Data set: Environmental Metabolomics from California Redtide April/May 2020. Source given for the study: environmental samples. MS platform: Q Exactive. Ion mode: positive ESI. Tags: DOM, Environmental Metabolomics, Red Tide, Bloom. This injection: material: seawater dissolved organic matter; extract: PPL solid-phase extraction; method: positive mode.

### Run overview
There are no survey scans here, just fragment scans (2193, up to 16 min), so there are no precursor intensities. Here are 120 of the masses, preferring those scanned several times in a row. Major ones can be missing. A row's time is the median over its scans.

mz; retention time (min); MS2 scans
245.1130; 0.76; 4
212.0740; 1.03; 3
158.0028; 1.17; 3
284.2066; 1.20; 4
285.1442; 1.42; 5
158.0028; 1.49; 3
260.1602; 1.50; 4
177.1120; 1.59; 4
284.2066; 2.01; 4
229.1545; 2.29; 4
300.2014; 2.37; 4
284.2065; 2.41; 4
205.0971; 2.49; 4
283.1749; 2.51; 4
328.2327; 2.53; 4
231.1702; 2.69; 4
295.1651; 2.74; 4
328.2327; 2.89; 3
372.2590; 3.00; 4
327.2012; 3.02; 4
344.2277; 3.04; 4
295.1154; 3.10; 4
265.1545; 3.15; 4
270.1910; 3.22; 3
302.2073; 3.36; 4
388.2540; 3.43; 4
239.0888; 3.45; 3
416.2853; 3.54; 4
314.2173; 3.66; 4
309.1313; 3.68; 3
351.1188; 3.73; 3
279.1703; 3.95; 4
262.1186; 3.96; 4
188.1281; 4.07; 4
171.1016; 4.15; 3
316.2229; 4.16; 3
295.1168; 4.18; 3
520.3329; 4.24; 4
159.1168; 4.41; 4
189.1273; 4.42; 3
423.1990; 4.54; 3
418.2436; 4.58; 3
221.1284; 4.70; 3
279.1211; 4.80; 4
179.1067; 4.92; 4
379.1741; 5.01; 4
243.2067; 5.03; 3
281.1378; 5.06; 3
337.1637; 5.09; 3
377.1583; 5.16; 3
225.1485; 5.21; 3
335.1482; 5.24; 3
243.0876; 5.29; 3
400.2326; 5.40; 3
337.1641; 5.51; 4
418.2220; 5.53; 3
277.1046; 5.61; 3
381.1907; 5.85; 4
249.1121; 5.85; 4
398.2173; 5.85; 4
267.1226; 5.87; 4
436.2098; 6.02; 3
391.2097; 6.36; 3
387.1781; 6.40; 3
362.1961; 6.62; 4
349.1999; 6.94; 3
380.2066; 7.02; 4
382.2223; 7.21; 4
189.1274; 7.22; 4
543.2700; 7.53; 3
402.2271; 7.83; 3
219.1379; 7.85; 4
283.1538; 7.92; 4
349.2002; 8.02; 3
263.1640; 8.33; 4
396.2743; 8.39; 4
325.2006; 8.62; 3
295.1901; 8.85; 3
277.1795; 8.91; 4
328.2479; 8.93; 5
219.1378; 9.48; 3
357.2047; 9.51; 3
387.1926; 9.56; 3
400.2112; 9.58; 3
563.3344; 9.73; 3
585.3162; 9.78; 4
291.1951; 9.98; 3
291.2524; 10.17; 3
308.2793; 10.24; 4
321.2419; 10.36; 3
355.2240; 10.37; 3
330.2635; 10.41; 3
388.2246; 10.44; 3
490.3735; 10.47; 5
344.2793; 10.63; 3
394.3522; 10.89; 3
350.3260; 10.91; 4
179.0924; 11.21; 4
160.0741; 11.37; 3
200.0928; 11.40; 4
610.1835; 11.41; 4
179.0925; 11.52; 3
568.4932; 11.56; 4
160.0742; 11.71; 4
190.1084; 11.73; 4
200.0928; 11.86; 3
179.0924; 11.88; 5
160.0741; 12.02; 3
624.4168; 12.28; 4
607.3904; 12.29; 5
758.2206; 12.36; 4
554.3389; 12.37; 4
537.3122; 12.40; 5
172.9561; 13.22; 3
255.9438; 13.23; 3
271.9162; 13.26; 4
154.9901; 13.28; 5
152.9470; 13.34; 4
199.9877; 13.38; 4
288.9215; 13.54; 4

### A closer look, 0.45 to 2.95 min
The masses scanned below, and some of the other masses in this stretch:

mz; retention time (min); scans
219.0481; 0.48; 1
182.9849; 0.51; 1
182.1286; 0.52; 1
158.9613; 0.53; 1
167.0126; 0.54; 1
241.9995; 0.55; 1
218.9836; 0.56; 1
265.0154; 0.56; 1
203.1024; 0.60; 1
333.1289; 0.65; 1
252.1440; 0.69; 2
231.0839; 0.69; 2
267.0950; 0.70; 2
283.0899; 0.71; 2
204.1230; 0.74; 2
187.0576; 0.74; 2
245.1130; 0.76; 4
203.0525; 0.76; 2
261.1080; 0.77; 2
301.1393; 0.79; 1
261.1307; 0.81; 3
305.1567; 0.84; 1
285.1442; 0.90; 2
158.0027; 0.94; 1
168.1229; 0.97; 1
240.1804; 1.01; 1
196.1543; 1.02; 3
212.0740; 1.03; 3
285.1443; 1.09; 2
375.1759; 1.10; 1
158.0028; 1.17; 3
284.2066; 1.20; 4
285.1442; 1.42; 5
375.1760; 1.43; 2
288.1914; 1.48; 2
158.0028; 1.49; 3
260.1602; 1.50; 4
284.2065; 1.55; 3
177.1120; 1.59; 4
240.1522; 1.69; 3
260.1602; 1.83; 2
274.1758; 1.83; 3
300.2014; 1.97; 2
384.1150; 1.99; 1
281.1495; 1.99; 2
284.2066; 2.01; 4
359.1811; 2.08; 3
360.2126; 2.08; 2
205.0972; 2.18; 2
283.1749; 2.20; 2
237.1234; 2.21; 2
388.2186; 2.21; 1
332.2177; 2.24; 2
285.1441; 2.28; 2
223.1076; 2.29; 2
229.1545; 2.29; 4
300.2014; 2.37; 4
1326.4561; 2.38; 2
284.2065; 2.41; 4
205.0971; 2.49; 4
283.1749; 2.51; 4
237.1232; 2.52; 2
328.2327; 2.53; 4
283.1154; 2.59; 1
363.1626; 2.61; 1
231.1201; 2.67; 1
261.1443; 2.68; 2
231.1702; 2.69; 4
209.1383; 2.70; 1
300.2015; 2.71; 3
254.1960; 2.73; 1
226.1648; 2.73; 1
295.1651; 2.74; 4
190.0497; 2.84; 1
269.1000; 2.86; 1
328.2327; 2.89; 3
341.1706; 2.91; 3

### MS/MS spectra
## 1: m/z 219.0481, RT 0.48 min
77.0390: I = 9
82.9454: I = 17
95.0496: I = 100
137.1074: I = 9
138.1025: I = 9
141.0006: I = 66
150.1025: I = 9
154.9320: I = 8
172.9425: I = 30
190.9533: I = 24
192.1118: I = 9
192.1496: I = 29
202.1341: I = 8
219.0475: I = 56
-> [M+H]+ of C12H10O2S; best candidate, uncertain: Diphenylsulfone, O=S(=O)(c1ccccc1)c1ccccc1. The call may need more than this one scan.
Annotated peaks: 77.0390: C6H5+; 95.0496: C6H7O+; 141.0006: C6H5O2S+; 219.0475: C12H11O2S+ precursor
Candidates for C12H10O2S [M+H]+, with the chance of each: Diphenylsulfone, O=S(=O)(c1ccccc1)c1ccccc1: 0.56; none of these: 0.44

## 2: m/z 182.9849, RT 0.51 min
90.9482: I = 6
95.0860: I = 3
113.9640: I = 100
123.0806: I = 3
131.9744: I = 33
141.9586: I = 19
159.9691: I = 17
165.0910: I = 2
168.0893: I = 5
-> Likely inorganic or metal-containing ion. This scan alone may not settle the call.

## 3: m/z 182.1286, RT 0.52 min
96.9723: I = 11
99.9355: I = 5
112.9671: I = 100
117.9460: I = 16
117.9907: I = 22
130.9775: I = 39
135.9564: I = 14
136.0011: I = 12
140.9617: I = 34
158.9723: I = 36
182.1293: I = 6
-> Composition C9H16N3O+; not identified further. This scan alone may not settle the call. Some main peaks are unassigned, so the spectrum may be mixed.

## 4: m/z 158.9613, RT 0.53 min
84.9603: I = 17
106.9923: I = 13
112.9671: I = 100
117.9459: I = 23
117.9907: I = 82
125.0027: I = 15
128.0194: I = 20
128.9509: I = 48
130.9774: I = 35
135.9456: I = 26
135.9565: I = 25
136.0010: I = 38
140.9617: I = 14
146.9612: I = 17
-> Likely salt cluster ion.

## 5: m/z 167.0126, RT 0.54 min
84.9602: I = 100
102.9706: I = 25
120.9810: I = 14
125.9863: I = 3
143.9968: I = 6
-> Likely inorganic or metal-containing ion.

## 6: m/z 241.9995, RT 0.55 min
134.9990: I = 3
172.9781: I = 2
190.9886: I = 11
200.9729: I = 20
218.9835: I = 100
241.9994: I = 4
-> Likely inorganic or metal-containing ion.

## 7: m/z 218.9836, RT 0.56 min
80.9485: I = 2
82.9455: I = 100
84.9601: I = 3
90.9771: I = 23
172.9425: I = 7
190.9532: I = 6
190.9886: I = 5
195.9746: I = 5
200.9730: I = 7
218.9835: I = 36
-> Likely inorganic or metal-containing ion.

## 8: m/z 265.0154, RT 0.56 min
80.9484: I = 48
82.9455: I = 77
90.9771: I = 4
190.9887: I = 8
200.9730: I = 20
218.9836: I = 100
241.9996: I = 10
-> Likely inorganic or metal-containing ion.

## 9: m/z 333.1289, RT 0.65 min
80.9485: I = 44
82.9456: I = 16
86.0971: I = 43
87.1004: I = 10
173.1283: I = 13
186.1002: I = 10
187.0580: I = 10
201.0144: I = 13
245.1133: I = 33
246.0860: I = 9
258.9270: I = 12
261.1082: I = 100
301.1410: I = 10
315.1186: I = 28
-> Neutral losses: H2O to 315.1186. Small ions: 86.0971 C5H12N+. Commonly read as 86.0971 (leucine or isoleucine immonium), though other structures fit.

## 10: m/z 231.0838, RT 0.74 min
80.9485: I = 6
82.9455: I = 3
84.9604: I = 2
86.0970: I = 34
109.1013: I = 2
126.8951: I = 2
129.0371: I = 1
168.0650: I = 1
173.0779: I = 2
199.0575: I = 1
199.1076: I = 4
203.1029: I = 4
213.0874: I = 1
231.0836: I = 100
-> Not annotated.

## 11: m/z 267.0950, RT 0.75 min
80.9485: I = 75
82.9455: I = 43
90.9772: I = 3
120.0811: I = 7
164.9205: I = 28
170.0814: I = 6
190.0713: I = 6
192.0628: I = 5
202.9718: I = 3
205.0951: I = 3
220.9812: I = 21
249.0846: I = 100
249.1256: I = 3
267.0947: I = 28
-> Ion formula probably C10H16N2NaO5+. Some main peaks are unassigned, so the spectrum may be mixed.

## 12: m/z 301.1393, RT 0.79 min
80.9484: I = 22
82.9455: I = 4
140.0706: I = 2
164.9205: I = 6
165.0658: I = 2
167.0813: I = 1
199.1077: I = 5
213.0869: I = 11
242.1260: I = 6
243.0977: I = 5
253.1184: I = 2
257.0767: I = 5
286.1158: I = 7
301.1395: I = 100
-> C13H21N2O6+; most likely C13H20N2O6 as [M+H]+. No structure assigned.
Annotated peaks: 140.0706: C7H10NO2+; 165.0658: C8H9N2O2+; 167.0813: C8H11N2O2+; 199.1077: C9H15N2O3+; 213.0869: C9H13N2O4+; 242.1260: C11H18N2O4+•; 243.0977: C10H15N2O5+; 253.1184: C12H17N2O4+; 257.0767: C10H13N2O6+; 286.1158: C12H18N2O6+•; 301.1395: C13H21N2O6+ precursor

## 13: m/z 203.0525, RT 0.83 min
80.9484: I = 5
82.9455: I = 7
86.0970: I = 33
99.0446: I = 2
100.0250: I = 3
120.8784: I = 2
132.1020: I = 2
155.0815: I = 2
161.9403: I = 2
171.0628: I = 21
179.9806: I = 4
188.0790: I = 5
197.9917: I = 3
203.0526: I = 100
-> Unassigned.

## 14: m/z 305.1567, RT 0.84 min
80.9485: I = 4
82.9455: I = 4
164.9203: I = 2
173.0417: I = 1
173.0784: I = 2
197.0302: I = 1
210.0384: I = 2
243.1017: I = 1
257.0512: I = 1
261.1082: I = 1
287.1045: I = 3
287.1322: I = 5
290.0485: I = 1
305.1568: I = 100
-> Ion formula probably C12H26NaO7+. The call may need more than this one scan.

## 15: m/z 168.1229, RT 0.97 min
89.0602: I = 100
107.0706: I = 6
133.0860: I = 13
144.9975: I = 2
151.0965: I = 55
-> Likely Triethylene glycol, OCCOCCOCCO (C6H14O4, [M+NH4]+).
Annotated peaks: 89.0602: C4H9O2+ from *CCOCCO; 107.0706: C4H11O3+ from *OCCOCCO; 151.0965: C6H15O4+
Candidates for C6H14O4 [M+NH4]+, with the chance of each: Triethylene glycol, OCCOCCOCCO: 0.80; none of these: 0.20

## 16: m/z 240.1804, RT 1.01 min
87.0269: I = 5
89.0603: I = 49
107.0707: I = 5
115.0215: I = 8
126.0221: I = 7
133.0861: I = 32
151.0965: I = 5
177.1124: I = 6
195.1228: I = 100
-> Likely 3,6,9,12-Tetraoxatetradecan-1-ol, CCOCCOCCOCCOCCO (C10H22O5, [M+NH4]+). Class: Organooxygen compounds.
Annotated peaks: 89.0603: C4H9O2+; 107.0707: C4H11O3+ from *OCCOCCO; 151.0965: C6H15O4+ from *OCCOCCOCCO; 177.1124: C8H17O4+; 195.1228: C8H19O5+
Candidates for C10H22O5 [M+NH4]+, with the chance of each: 3,6,9,12-Tetraoxatetradecan-1-ol, CCOCCOCCOCCOCCO: 0.72; none of these: 0.28

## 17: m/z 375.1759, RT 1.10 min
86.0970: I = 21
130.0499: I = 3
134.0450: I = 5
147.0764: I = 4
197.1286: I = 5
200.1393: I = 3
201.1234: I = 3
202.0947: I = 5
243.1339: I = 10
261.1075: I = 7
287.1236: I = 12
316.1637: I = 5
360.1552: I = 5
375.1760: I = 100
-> Ion formula probably C16H27N2O8+.
Annotated peaks: 86.0970: C5H12N+; 130.0499: C5H8NO3+; 134.0450: C4H8NO4+; 147.0764: C5H11N2O3+; 197.1286: C10H17N2O2+; 201.1234: C9H17N2O3+; 243.1339: C11H19N2O4+; 287.1236: C12H19N2O6+; 316.1637: C14H24N2O6+•; 375.1760: C16H27N2O8+ precursor

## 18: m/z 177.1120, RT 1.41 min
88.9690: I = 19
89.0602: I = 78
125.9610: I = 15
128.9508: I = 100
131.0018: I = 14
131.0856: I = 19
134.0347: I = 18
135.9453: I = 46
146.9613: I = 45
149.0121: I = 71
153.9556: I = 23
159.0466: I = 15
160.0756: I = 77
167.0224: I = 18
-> Composition C8H17O4+; not identified further. Some main peaks are unassigned, so the spectrum may be mixed.

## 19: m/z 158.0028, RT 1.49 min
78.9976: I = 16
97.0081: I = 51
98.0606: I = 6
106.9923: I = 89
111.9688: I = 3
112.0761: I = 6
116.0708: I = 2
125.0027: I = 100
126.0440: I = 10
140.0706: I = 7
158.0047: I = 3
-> Unassigned.

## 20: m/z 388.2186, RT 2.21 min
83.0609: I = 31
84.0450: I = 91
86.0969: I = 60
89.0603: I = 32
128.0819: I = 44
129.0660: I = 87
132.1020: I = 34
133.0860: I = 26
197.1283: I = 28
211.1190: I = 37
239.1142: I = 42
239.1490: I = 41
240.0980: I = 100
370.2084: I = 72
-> C16H30N5O6+; most likely C16H29N5O6 as [M+H]+. No structure assigned.
Annotated peaks: 83.0609: C4H7N2+; 84.0450: C4H6NO+; 86.0969: C5H12N+; 89.0603: C4H9O2+; 128.0819: C5H10N3O+; 129.0660: C5H9N2O2+; 132.1020: C6H14NO2+; 197.1283: C10H17N2O2+; 211.1190: C9H15N4O2+; 239.1142: C10H15N4O3+; 239.1490: C10H23O6+; 240.0980: C10H14N3O4+; 370.2084: C16H28N5O5+
Candidates for C16H29N5O6 [M+H]+, with the chance of each: Gln-Gln-Leu, CC(C)CC(NC(=O)C(CCC(N)=O)NC(=O)C(N)CCC(N)=O)C(=O)O: 0.28; Gln-Gln-Ile, CCC(C)C(NC(=O)C(CCC(N)=O)NC(=O)C(N)CCC(N)=O)C(=O)O: 0.15; none of these: 0.57

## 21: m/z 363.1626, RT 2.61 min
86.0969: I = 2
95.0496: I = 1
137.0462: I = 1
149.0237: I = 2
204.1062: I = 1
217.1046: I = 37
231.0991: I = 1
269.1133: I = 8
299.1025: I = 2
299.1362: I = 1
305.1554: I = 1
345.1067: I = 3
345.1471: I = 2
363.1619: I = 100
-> Neutral losses: C6H10O4 to 217.1046. Small ions: 86.0969 C5H12N+.

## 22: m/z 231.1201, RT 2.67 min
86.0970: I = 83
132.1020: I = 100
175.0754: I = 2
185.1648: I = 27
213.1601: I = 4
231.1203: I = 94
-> Unknown.

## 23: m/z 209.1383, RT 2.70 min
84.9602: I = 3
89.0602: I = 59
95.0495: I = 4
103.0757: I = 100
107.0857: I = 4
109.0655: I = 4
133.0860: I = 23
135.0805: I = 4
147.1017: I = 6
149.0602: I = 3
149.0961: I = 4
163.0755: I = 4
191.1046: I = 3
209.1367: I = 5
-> Likely COCCOCCOCCOCCO (C9H20O5, [M+H]+).
Annotated peaks: 89.0602: C4H9O2+; 95.0495: C6H7O+; 103.0757: C5H11O2+ from *CCOCCOC; 147.1017: C7H15O3+ from *CCOCCOCCOC; 209.1367: C9H21O5+ precursor
Candidates for C9H20O5 [M+H]+, with the chance of each: COCCOCCOCCOCCO: 0.80; none of these: 0.20

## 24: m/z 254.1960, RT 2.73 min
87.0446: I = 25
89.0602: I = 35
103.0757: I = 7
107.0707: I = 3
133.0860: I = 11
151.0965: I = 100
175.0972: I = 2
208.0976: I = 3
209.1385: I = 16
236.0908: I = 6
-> Ion formula probably C11H28NO5+. Class: Organooxygen compounds.
Annotated peaks: 87.0446: C4H7O2+; 89.0602: C4H9O2+; 103.0757: C5H11O2+; 151.0965: C6H15O4+; 209.1385: C9H21O5+

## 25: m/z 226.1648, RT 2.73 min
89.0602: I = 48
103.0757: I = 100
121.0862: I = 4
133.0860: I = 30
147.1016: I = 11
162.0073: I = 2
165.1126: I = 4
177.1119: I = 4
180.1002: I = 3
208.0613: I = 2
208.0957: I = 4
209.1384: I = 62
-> Elutes with scan 23, and the two masses fit one molecule, C9H20O5, as [M+H]+ there and [M+NH4]+ here. Likely COCCOCCOCCOCCO (C9H20O5, [M+NH4]+). Class: Organooxygen compounds.
Annotated peaks: 89.0602: C4H9O2+; 103.0757: C5H11O2+ from *CCOCCOC; 147.1016: C7H15O3+ from *CCOCCOCCOC; 209.1384: C9H21O5+
Candidates for C9H20O5 [M+NH4]+, with the chance of each: COCCOCCOCCOCCO: 0.71; none of these: 0.29

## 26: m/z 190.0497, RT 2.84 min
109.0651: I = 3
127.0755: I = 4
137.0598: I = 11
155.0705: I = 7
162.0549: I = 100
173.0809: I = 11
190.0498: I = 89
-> [M+H]+ of C10H7NO3; best candidate, uncertain: Kynurenic acid, O=C(O)c1cc(=O)c2ccccc2[nH]1.
Annotated peaks: 162.0549: C9H8NO2+; 190.0498: C10H8NO3+ precursor
Candidates for C10H7NO3 [M+H]+, with the chance of each: Kynurenic acid, O=C(O)c1cc(=O)c2ccccc2[nH]1: 0.63; 8-hydroxy-2-quinolinecarboxylic acid, O=C(O)c1ccc2cccc(O)c2n1: 0.06; none of these: 0.31

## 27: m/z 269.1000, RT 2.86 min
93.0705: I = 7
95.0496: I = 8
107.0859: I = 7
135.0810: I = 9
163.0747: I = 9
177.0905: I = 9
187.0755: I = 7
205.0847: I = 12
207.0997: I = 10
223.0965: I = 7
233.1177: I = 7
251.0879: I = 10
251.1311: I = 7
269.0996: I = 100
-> Ion formula probably C11H18NaO6+. This scan alone may not settle the call.
Annotated peaks: 93.0705: C7H9+; 95.0496: C6H7O+; 107.0859: C8H11+; 163.0747: C10H11O2+; 177.0905: C11H13O2+; 205.0847: C10H14NaO3+; 207.0997: C10H16NaO3+; 269.0996: C11H18NaO6+ precursor

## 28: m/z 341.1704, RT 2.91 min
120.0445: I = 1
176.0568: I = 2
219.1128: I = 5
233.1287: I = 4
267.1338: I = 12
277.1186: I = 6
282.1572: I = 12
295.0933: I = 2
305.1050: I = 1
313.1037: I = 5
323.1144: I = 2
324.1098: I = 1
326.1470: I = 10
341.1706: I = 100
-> Likely metal adduct ion.

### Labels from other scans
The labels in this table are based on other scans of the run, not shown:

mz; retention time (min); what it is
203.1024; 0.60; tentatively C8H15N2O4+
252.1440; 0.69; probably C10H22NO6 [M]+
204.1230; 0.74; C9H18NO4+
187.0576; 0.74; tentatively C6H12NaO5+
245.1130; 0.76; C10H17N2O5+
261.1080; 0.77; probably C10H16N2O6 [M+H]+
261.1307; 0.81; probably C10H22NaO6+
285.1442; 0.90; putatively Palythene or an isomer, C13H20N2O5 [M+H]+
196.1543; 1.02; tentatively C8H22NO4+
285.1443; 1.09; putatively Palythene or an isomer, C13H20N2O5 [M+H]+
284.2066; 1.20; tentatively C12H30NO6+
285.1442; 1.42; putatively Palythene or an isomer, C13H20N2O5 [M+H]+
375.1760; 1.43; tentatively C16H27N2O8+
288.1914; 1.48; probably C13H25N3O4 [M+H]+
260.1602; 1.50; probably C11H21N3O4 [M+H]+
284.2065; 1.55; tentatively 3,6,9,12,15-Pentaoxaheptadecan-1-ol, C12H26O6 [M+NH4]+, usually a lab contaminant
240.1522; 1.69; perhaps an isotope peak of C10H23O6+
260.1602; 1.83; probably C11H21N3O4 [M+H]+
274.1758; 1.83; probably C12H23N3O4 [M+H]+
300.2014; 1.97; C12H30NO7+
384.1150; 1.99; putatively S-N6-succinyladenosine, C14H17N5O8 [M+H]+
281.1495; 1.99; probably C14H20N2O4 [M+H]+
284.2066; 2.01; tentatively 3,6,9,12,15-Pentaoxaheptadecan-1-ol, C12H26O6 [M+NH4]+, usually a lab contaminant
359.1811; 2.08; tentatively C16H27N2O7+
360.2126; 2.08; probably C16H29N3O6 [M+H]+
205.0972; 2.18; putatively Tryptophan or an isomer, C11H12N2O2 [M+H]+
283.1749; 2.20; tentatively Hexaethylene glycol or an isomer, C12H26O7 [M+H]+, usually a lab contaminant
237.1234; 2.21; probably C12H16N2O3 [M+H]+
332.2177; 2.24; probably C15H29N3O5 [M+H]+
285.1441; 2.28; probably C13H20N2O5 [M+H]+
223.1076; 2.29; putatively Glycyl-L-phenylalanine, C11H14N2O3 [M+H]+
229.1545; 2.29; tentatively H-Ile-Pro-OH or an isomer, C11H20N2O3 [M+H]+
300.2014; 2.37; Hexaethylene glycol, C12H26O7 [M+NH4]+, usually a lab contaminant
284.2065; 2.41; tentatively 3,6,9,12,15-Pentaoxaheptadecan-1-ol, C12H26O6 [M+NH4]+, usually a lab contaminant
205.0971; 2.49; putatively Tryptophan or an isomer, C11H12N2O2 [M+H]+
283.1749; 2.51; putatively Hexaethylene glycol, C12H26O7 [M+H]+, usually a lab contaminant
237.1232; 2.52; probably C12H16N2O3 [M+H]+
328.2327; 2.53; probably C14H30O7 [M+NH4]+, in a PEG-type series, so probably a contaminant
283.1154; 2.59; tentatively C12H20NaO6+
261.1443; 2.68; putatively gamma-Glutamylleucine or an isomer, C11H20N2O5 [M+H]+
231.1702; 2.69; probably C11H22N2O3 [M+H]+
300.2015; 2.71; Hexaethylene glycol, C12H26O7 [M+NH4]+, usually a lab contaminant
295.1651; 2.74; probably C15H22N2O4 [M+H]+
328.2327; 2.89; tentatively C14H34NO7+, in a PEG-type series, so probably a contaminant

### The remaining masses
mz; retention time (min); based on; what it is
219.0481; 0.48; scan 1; tentatively Diphenylsulfone, C12H10O2S [M+H]+, usually a lab contaminant
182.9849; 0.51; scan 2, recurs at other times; probably an inorganic or metal-containing ion (perhaps background, or a peak's tail)
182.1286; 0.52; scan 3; probably C9H16N3O+ (the spectrum may be mixed)
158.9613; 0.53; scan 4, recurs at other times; probably a salt cluster ion (perhaps background, or a peak's tail)
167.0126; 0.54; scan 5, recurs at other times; probably an inorganic or metal-containing ion (perhaps background, or a peak's tail)
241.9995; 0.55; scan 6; probably an inorganic or metal-containing ion
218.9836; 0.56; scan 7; probably an inorganic or metal-containing ion
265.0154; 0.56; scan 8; probably an inorganic or metal-containing ion
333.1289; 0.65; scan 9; unknown
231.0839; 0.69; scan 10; unknown
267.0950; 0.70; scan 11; tentatively C10H16N2NaO5+ (the spectrum may be mixed)
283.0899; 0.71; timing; probably [M+Na]+ of the molecule that gives 261.1080 (C10H16N2O6)
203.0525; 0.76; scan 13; unknown
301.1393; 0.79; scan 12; probably C13H20N2O6 [M+H]+
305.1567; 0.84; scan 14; tentatively C12H26NaO7+
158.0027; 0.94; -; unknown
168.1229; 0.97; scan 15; likely Triethylene glycol, C6H14O4 [M+NH4]+, usually a lab contaminant
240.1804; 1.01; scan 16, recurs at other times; likely 3,6,9,12-Tetraoxatetradecan-1-ol, C10H22O5 [M+NH4]+, usually a lab contaminant (perhaps background, or a peak's tail)
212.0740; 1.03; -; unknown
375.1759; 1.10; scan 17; tentatively C16H27N2O8+
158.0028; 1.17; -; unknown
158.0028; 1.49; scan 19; unknown
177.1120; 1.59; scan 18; probably C8H17O4+ (the spectrum may be mixed)
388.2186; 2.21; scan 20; probably C16H29N5O6 [M+H]+
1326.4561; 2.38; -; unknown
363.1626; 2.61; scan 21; unknown
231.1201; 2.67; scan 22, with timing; probably [M+Na]+ of the molecule that gives 209.1383 (likely COCCOCCOCCOCCO), usually a lab contaminant
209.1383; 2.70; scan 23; likely COCCOCCOCCOCCO, C9H20O5 [M+H]+, usually a lab contaminant
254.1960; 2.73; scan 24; tentatively C11H28NO5+
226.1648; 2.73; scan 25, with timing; probably [M+NH4]+ of the molecule that gives 209.1383 (likely COCCOCCOCCOCCO), usually a lab contaminant
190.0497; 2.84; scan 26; tentatively Kynurenic acid, C10H7NO3 [M+H]+
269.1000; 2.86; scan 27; tentatively C11H18NaO6+
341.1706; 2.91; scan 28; probably a metal adduct ion

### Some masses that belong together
- At 0.77 min, 2 masses probably come from one molecule, C10H16N2O6: 261.1080 [M+H]+ and 283.0899 [M+Na]+.
- At 2.70 min, 3 masses probably come from one molecule, likely COCCOCCOCCOCCO (C9H20O5), usually a lab contaminant: 209.1383 [M+H]+, 231.1201 [M+Na]+ and 226.1648 [M+NH4]+.